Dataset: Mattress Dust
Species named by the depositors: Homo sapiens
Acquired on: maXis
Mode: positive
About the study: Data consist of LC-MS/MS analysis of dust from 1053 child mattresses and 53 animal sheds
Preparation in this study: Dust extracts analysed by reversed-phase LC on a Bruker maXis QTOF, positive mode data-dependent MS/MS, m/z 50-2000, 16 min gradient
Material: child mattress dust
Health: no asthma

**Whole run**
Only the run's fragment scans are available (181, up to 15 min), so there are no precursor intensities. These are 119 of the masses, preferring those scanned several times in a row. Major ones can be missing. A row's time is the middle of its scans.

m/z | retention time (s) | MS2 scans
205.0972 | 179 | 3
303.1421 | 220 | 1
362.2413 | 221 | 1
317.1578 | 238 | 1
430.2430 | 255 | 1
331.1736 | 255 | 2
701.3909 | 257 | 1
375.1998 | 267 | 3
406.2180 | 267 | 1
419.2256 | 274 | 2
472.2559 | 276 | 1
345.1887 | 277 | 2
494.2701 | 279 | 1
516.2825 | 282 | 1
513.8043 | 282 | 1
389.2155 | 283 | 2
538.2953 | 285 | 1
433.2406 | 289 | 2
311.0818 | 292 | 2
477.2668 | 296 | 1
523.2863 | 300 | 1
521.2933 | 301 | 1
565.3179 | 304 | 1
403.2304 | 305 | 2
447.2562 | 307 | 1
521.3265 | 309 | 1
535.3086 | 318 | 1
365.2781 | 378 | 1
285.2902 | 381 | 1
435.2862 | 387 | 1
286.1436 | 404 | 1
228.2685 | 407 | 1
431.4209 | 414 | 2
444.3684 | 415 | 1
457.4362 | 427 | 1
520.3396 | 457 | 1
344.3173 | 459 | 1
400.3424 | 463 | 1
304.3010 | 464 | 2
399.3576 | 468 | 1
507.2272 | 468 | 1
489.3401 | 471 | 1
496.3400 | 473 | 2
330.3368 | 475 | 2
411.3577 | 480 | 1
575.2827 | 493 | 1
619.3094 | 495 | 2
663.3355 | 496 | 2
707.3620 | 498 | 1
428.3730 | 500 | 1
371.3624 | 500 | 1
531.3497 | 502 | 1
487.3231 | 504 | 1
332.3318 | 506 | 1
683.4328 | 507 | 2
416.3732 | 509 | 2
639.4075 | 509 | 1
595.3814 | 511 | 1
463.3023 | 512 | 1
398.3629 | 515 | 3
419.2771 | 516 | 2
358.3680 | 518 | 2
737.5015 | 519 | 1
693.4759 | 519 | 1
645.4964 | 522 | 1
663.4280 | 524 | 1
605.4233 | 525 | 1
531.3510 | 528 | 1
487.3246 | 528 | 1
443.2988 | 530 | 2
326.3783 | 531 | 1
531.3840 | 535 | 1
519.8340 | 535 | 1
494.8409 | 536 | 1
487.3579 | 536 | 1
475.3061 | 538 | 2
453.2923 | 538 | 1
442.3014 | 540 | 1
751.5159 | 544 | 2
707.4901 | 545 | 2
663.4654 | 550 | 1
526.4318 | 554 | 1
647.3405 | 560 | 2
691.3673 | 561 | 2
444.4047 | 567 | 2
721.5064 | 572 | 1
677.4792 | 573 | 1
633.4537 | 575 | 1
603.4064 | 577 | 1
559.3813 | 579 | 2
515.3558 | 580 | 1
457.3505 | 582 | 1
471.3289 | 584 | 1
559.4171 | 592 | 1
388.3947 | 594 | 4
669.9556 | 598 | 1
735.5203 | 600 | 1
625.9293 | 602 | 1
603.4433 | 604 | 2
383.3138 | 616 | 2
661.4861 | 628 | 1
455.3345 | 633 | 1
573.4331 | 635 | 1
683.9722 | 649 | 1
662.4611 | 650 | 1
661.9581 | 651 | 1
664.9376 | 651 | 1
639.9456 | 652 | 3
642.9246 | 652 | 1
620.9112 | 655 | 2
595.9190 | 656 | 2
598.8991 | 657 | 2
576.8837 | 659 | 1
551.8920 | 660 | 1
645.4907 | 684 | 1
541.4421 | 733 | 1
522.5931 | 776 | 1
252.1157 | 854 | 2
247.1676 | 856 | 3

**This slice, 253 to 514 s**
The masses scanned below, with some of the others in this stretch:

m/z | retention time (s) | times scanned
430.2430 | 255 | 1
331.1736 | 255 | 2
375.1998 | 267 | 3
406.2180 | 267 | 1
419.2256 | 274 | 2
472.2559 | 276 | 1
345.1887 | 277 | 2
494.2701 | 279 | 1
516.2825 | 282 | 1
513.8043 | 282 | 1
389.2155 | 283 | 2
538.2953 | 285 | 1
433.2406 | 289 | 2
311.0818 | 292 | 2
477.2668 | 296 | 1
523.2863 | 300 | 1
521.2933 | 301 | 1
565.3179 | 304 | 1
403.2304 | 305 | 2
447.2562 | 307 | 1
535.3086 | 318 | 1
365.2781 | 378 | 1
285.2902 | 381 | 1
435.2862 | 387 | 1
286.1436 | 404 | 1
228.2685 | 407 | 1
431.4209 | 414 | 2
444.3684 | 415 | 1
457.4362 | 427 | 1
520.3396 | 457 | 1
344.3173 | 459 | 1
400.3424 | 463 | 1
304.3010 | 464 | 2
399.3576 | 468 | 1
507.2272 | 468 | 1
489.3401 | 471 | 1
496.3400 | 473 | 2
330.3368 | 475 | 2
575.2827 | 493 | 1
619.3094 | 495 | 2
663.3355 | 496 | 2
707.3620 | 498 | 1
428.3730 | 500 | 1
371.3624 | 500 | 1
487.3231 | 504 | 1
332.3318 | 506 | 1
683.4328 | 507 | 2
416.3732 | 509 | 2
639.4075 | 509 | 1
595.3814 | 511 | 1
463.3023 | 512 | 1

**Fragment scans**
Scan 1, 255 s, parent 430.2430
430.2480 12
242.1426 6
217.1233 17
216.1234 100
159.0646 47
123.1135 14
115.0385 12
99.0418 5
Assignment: [M+H]+ of C21H35NO8, probably COC(=O)CCC(=O)OCCN1C(C)(C)CC(OC(=O)CCC(=O)OC)CC1(C)C. Estimated probability 0.78. Class: Carboxylic acids and derivatives.
Structure candidates for C21H35NO8 [M+H]+, most likely first: COC(=O)CCC(=O)OCCN1C(C)(C)CC(OC(=O)CCC(=O)OC)CC1(C)C (78%); not listed (22%)
Peaks: 115.0385 C5H7O3+ (piece *C(=O)CCC(=O)OC); 159.0646 C7H11O4+ (piece *CCOC(=O)CCC(=O)OC); 216.1234 C10H18NO4+; 217.1233 C14H17O2+; 430.2480 C21H36NO8+ (precursor)

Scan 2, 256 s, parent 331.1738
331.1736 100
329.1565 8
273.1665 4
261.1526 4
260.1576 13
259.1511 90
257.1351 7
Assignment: Ion C14H28NaO7+, likely [M+Na]+ of C14H28O7; structure open. A better scan would help confirm this. Estimated probability 0.72.
Structure candidates for C14H28O7 [M+Na]+, most likely first: CCCOCCOCCOCCOCCOCCC(=O)O (12%); 2-[2-[2-[2-(2-butoxyethoxy)ethoxy]ethoxy]ethoxy]acetic acid, CCCCOCCOCCOCCOCCOCC(=O)O (8%); CC(CO)OCC(C)OCC(C)OCC(C)OCC(=O)O (3%); not listed (77%)
Peaks: 257.1351 C11H22NaO5+ loss of C3H6O2; 331.1736 C14H28NaO7+ (precursor)

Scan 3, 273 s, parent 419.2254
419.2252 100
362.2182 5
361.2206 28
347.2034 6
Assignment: Tentatively CCCCOCCOCCOCCOCCOCCOCCOCC(=O)O (C18H36O9, [M+Na]+). Estimated probability 0.64. Class: Carboxylic acids and derivatives. A better scan would help confirm this.
Structure candidates for C18H36O9 [M+Na]+, most likely first: CCCCOCCOCCOCCOCCOCCOCCOCC(=O)O (64%); not listed (36%)

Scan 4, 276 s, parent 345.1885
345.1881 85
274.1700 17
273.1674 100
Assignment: Ion C15H30NaO7+, likely [M+Na]+ of C15H30O7; structure open. Estimated probability 0.98.
Structure candidates for C15H30O7 [M+Na]+, most likely first: CC(O)COC(C)COC(C)COC(C)COCCC(=O)O (22%); CC(O)COC(C)COC(C)COC(C)COC(C)C(=O)O (in silico) (12%); CCCCOCCOCCOCCOCCOCCC(=O)O (7%); not listed (59%)

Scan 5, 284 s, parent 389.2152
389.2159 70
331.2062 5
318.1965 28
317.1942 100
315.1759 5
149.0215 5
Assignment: Tentative composition C17H34NaO8+. Estimated probability 0.80.
Structure candidates for C17H34O8 [M+Na]+, most likely first: CCCCOCCOCCOCCOCCOCCOCCC(=O)O (37%); not listed (63%)
Peaks: 315.1759 C14H28NaO6+ loss of C3H6O2; 331.2062 C15H32NaO6+ loss of C2H2O2; 389.2159 C17H34NaO8+ (precursor)

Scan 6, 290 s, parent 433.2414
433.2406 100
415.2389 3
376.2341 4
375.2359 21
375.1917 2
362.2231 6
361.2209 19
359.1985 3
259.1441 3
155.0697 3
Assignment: Ion C19H38NaO9+, likely [M+Na]+ of C19H38O9; structure open. A better scan would help confirm this. Estimated probability 0.83.
Structure candidates for C19H38O9 [M+Na]+, most likely first: CCCCOCCOCCOCCOCCOCCOCCOCCC(=O)O (16%); not listed (84%)

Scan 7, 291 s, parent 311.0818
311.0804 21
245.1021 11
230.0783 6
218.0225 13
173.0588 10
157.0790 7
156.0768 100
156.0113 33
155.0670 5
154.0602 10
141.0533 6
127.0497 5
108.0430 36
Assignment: [M+H]+ of C12H14N4O4S, probably Sulfadimethoxine, COc1cc(NS(=O)(=O)c2ccc(N)cc2)nc(OC)n1. Estimated probability 0.78.
Structure candidates for C12H14N4O4S [M+H]+, most likely first: Sulfadimethoxine, COc1cc(NS(=O)(=O)c2ccc(N)cc2)nc(OC)n1 (78%); sulphamoprine, COc1cc(OC)nc(NS(=O)(=O)c2ccc(N)cc2)n1 (9%); Sulfadoxine, COc1ncnc(NS(=O)(=O)c2ccc(N)cc2)c1OC (5%); not listed (8%)
Peaks: 127.0497 C5H7N2O2+; 154.0602 C6H8N3O2+ (piece *Nc1cc(OC)nc(OC)n1); 156.0113 C6H6NO2S+ (piece *S(=O)(=O)c1ccc(N)cc1); 156.0768 C6H10N3O2+ (piece *Nc1cc(OC)nc(OC)n1); 218.0225 C6H8N3O4S+ (piece *S(=O)(=O)Nc1cc(OC)nc(OC)n1); 245.1021 C12H13N4O2+ loss of H2O2S; 311.0804 C12H15N4O4S+ (precursor)

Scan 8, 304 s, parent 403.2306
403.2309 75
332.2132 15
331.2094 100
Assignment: Ion C18H36NaO8+, likely [M+Na]+ of C18H36O8; structure open. Estimated probability 0.85.

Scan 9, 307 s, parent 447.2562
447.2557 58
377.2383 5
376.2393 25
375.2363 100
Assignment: Ion C20H40NaO9+, likely [M+Na]+ of C20H40O9; structure open. Estimated probability 0.90. Class: Carboxylic acids and derivatives. A better scan would help confirm this.

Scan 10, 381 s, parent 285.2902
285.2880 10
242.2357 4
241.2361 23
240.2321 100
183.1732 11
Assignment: [M+H]+ of C17H36N2O; probably N-[3-(Dimethylamino)propyl]dodecanamide, CCCCCCCCCCCC(=O)NCCCN(C)C or a near isomer. Estimated probability 0.90. Class: Fatty Acyls.
Peaks: 183.1732 C12H23O+; 240.2321 C15H30NO+ loss of C2H7N; 285.2880 C17H37N2O+ (precursor)

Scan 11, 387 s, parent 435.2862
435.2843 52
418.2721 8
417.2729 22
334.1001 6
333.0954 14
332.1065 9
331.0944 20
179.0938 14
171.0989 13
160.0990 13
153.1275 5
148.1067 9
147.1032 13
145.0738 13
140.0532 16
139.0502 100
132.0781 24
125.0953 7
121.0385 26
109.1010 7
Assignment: Ion C24H39N2O5+, likely [M+H]+ of C24H38N2O5; structure open. Estimated probability 0.77.
Structure candidates for C24H38N2O5 [M+H]+, most likely first: O=C(O)CCCCCCCCCCCCCCCCC(=O)Nc1ncccc1C(=O)O (in silico) (11%); not listed (89%)
Peaks: 109.1010 C8H13+; 121.0385 C6H5N2O+; 125.0953 C8H13O+; 139.0502 C6H7N2O2+; 147.1032 C7H15O3+; 153.1275 C10H17O+; 417.2729 C24H37N2O4+ loss of H2O; 435.2843 C24H39N2O5+ (precursor)

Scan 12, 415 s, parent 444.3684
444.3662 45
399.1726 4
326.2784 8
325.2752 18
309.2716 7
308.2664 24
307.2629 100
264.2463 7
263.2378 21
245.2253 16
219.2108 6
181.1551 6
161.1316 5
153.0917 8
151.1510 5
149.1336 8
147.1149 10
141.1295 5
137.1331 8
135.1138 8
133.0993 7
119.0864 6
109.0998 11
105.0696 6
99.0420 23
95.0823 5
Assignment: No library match. Formula: undetermined. Small ions: 149.1336 C11H17+, 137.1331 C10H17+.

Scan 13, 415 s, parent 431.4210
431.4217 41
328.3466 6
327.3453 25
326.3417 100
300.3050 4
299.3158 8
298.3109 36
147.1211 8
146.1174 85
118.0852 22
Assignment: [M+H]+ of C25H54N2O3; probably CCCCCCCCCCCCCCCCN(CCO)CCCN(CCO)CCO or a near isomer. Estimated probability 0.72. Class: Organonitrogen compounds.
Peaks: 118.0852 C5H12NO2+; 146.1174 C7H16NO2+; 298.3109 C19H40NO+; 326.3417 C21H44NO+; 431.4217 C25H55N2O3+ (precursor)

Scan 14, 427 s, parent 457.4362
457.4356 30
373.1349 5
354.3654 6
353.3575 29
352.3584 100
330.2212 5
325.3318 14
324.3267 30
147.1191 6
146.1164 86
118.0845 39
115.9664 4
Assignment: [M+H]+ of C27H56N2O3; a weak lead is CCCCCCCCC=CCCCCCCCCN(CCO)CCCN(CCO)CCO or something close to it. Estimated probability 0.65.
Peaks: 118.0845 C5H12NO2+; 146.1164 C7H16NO2+; 324.3267 C21H42NO+; 352.3584 C23H46NO+; 457.4356 C27H57N2O3+ (precursor)

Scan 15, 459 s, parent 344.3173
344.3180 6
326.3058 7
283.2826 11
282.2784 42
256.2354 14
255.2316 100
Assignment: Tentative composition C20H42NO3+. Estimated probability 0.74.
Peaks: 255.2316 C16H31O2+ loss of C4H11NO; 282.2784 C18H36NO+ loss of C2H6O2; 326.3058 C20H40NO2+ loss of H2O; 344.3180 C20H42NO3+ (precursor)

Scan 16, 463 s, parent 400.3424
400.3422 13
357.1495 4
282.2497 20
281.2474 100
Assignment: Tentative composition C23H46NO4+. Estimated probability 0.74.
Structure candidates for C23H46NO4 [M]+, most likely first: 2-[(3S)-3-acetyloxyhexadecanoyl]oxyethyl-trimethylazanium, CCCCCCCCCCCCCC(CC(=O)OCC[N+](C)(C)C)OC(C)=O (16%); not listed (84%)
Peaks: 281.2474 C18H33O2+; 400.3422 C23H46NO4+ (precursor)

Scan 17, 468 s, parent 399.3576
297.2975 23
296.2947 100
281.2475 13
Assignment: [M+H]+ of C23H46N2O3; probably pendecamaine, CCCCCCCCCCCCCCCC(=O)NCCC[N+](C)(C)CC(=O)[O-] or a near isomer. Estimated probability 0.80. Class: Carboxylic acids and derivatives.
Peaks: 281.2475 C18H33O2+; 296.2947 C19H38NO+

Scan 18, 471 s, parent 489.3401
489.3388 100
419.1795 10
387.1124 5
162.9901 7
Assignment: Composition C24H50NaO8+; not identified further. This ion alone may not settle the call.

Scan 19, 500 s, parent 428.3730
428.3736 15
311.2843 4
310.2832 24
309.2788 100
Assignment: [M]+ of C25H50NO4; a weak lead is CCCCCCCCC=CCCCCCCCC(=O)OCC[N+](C)(CCO)CCO or something close to it. Estimated probability 0.59.
Peaks: 309.2788 C20H37O2+; 428.3736 C25H50NO4+ (precursor)

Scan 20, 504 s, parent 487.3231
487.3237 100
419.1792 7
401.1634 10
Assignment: Composition C24H48NaO8+; not identified further. A better scan would help confirm this.

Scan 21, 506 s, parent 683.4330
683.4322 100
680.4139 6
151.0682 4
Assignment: Tentative composition C37H63O11+. A better scan would help confirm this.

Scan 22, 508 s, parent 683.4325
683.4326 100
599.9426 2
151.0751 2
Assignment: [M+H]+ of C37H62O11, probably Dereplicator Identification - 26-deoxylaidlomycin, CCC(=O)OC(C(C)C(=O)O)C(C)C1OC2(CCC(C)(C3CCC(C)(C4OC(C5OC(C)(O)C(C)CC5C)CC4C)O3)O2)CC(O)C1C. A better scan would help confirm this. Estimated probability 0.72.
Structure candidates for C37H62O11 [M+H]+, most likely first: Dereplicator Identification - 26-deoxylaidlomycin, CCC(=O)OC(C(C)C(=O)O)C(C)C1OC2(CCC(C)(C3CCC(C)(C4OC(C5OC(C)(O)C(C)CC5C)CC4C)O3)O2)CC(O)C1C (72%); not listed (28%)
Peaks: 151.0751 C9H11O2+; 683.4326 C37H63O11+ (precursor)

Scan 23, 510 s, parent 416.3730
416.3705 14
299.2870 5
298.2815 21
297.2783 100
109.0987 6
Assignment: Tentative composition C24H50NO4+. Estimated probability 0.62.
Peaks: 297.2783 C19H37O2+; 416.3705 C24H50NO4+ (precursor)

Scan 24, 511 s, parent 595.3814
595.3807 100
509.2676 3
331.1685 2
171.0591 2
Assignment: Tentative composition C33H55O9+. A better scan would help confirm this.

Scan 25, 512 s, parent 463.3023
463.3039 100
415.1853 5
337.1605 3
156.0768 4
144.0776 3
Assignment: Ion C25H44NaO6+, likely [M+Na]+ of C25H44O6; structure open. This ion alone may not settle the call. Estimated probability 0.84.
Peaks: 337.1605 C16H26NaO6+; 463.3039 C25H44NaO6+ (precursor)

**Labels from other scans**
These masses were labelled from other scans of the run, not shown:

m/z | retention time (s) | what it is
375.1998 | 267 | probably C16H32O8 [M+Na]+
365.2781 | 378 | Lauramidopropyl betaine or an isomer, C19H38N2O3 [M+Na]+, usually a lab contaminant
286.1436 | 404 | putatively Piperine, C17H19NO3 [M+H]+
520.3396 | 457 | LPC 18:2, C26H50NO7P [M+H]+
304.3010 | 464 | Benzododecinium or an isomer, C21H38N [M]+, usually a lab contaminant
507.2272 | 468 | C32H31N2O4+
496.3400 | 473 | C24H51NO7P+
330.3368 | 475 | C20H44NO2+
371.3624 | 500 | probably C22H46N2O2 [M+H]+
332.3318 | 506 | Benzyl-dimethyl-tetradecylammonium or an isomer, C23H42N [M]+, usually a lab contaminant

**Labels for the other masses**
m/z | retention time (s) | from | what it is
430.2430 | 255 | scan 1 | likely COC(=O)CCC(=O)OCCN1C(C)(C)CC(OC(=O)CCC(=O)OC)CC1(C)C, C21H35NO8 [M+H]+, usually a lab contaminant
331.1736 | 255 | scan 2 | probably C14H28O7 [M+Na]+
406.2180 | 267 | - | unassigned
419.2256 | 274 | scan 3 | tentatively CCCCOCCOCCOCCOCCOCCOCCOCC(=O)O, C18H36O9 [M+Na]+, usually a lab contaminant
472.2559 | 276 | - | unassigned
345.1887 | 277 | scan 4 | probably C15H30O7 [M+Na]+, in a PEG-type series, so probably a contaminant
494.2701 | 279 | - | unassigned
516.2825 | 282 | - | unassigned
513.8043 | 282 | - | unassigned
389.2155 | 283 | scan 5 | tentatively C17H34NaO8+, in a PEG-type series, so probably a contaminant
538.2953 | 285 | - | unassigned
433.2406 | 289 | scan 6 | probably C19H38O9 [M+Na]+, in a PEG-type series, so probably a contaminant
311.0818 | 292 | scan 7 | likely Sulfadimethoxine, C12H14N4O4S [M+H]+, often an added standard
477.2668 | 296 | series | likely a PEG-type polymer or detergent, one of a series 44.026 Da apart in neutral mass
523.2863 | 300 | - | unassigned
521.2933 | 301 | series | likely a PEG-type polymer or detergent, one of a series 44.026 Da apart in neutral mass
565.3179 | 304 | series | likely a PEG-type polymer or detergent, one of a series 44.026 Da apart in neutral mass
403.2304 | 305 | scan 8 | probably C18H36O8 [M+Na]+
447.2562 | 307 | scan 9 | probably C20H40O9 [M+Na]+
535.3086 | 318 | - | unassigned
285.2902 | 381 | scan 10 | likely N-[3-(Dimethylamino)propyl]dodecanamide or an isomer, C17H36N2O [M+H]+, usually a lab contaminant
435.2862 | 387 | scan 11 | probably C24H38N2O5 [M+H]+
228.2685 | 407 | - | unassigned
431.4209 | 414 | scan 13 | likely CCCCCCCCCCCCCCCCN(CCO)CCCN(CCO)CCO or an isomer, C25H54N2O3 [M+H]+
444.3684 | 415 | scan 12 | unassigned
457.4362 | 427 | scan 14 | tentatively CCCCCCCCC=CCCCCCCCCN(CCO)CCCN(CCO)CCO or an isomer, C27H56N2O3 [M+H]+
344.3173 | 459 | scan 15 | tentatively C20H42NO3+
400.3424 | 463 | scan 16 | tentatively C23H46NO4+
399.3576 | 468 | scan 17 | likely pendecamaine or an isomer, C23H46N2O3 [M+H]+, usually a lab contaminant
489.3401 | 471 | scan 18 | probably C24H50NaO8+
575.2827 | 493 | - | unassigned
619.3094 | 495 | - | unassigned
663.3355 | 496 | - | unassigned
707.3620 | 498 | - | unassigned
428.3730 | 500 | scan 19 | tentatively CCCCCCCCC=CCCCCCCCC(=O)OCC[N+](C)(CCO)CCO or an isomer, C25H50NO4 [M]+, usually a lab contaminant
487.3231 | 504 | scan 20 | probably C24H48NaO8+
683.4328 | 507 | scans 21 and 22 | likely Dereplicator Identification - 26-deoxylaidlomycin, C37H62O11 [M+H]+
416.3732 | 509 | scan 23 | tentatively C24H50NO4+
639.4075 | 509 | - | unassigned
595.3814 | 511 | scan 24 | tentatively C33H55O9+
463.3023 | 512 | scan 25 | probably C25H44O6 [M+Na]+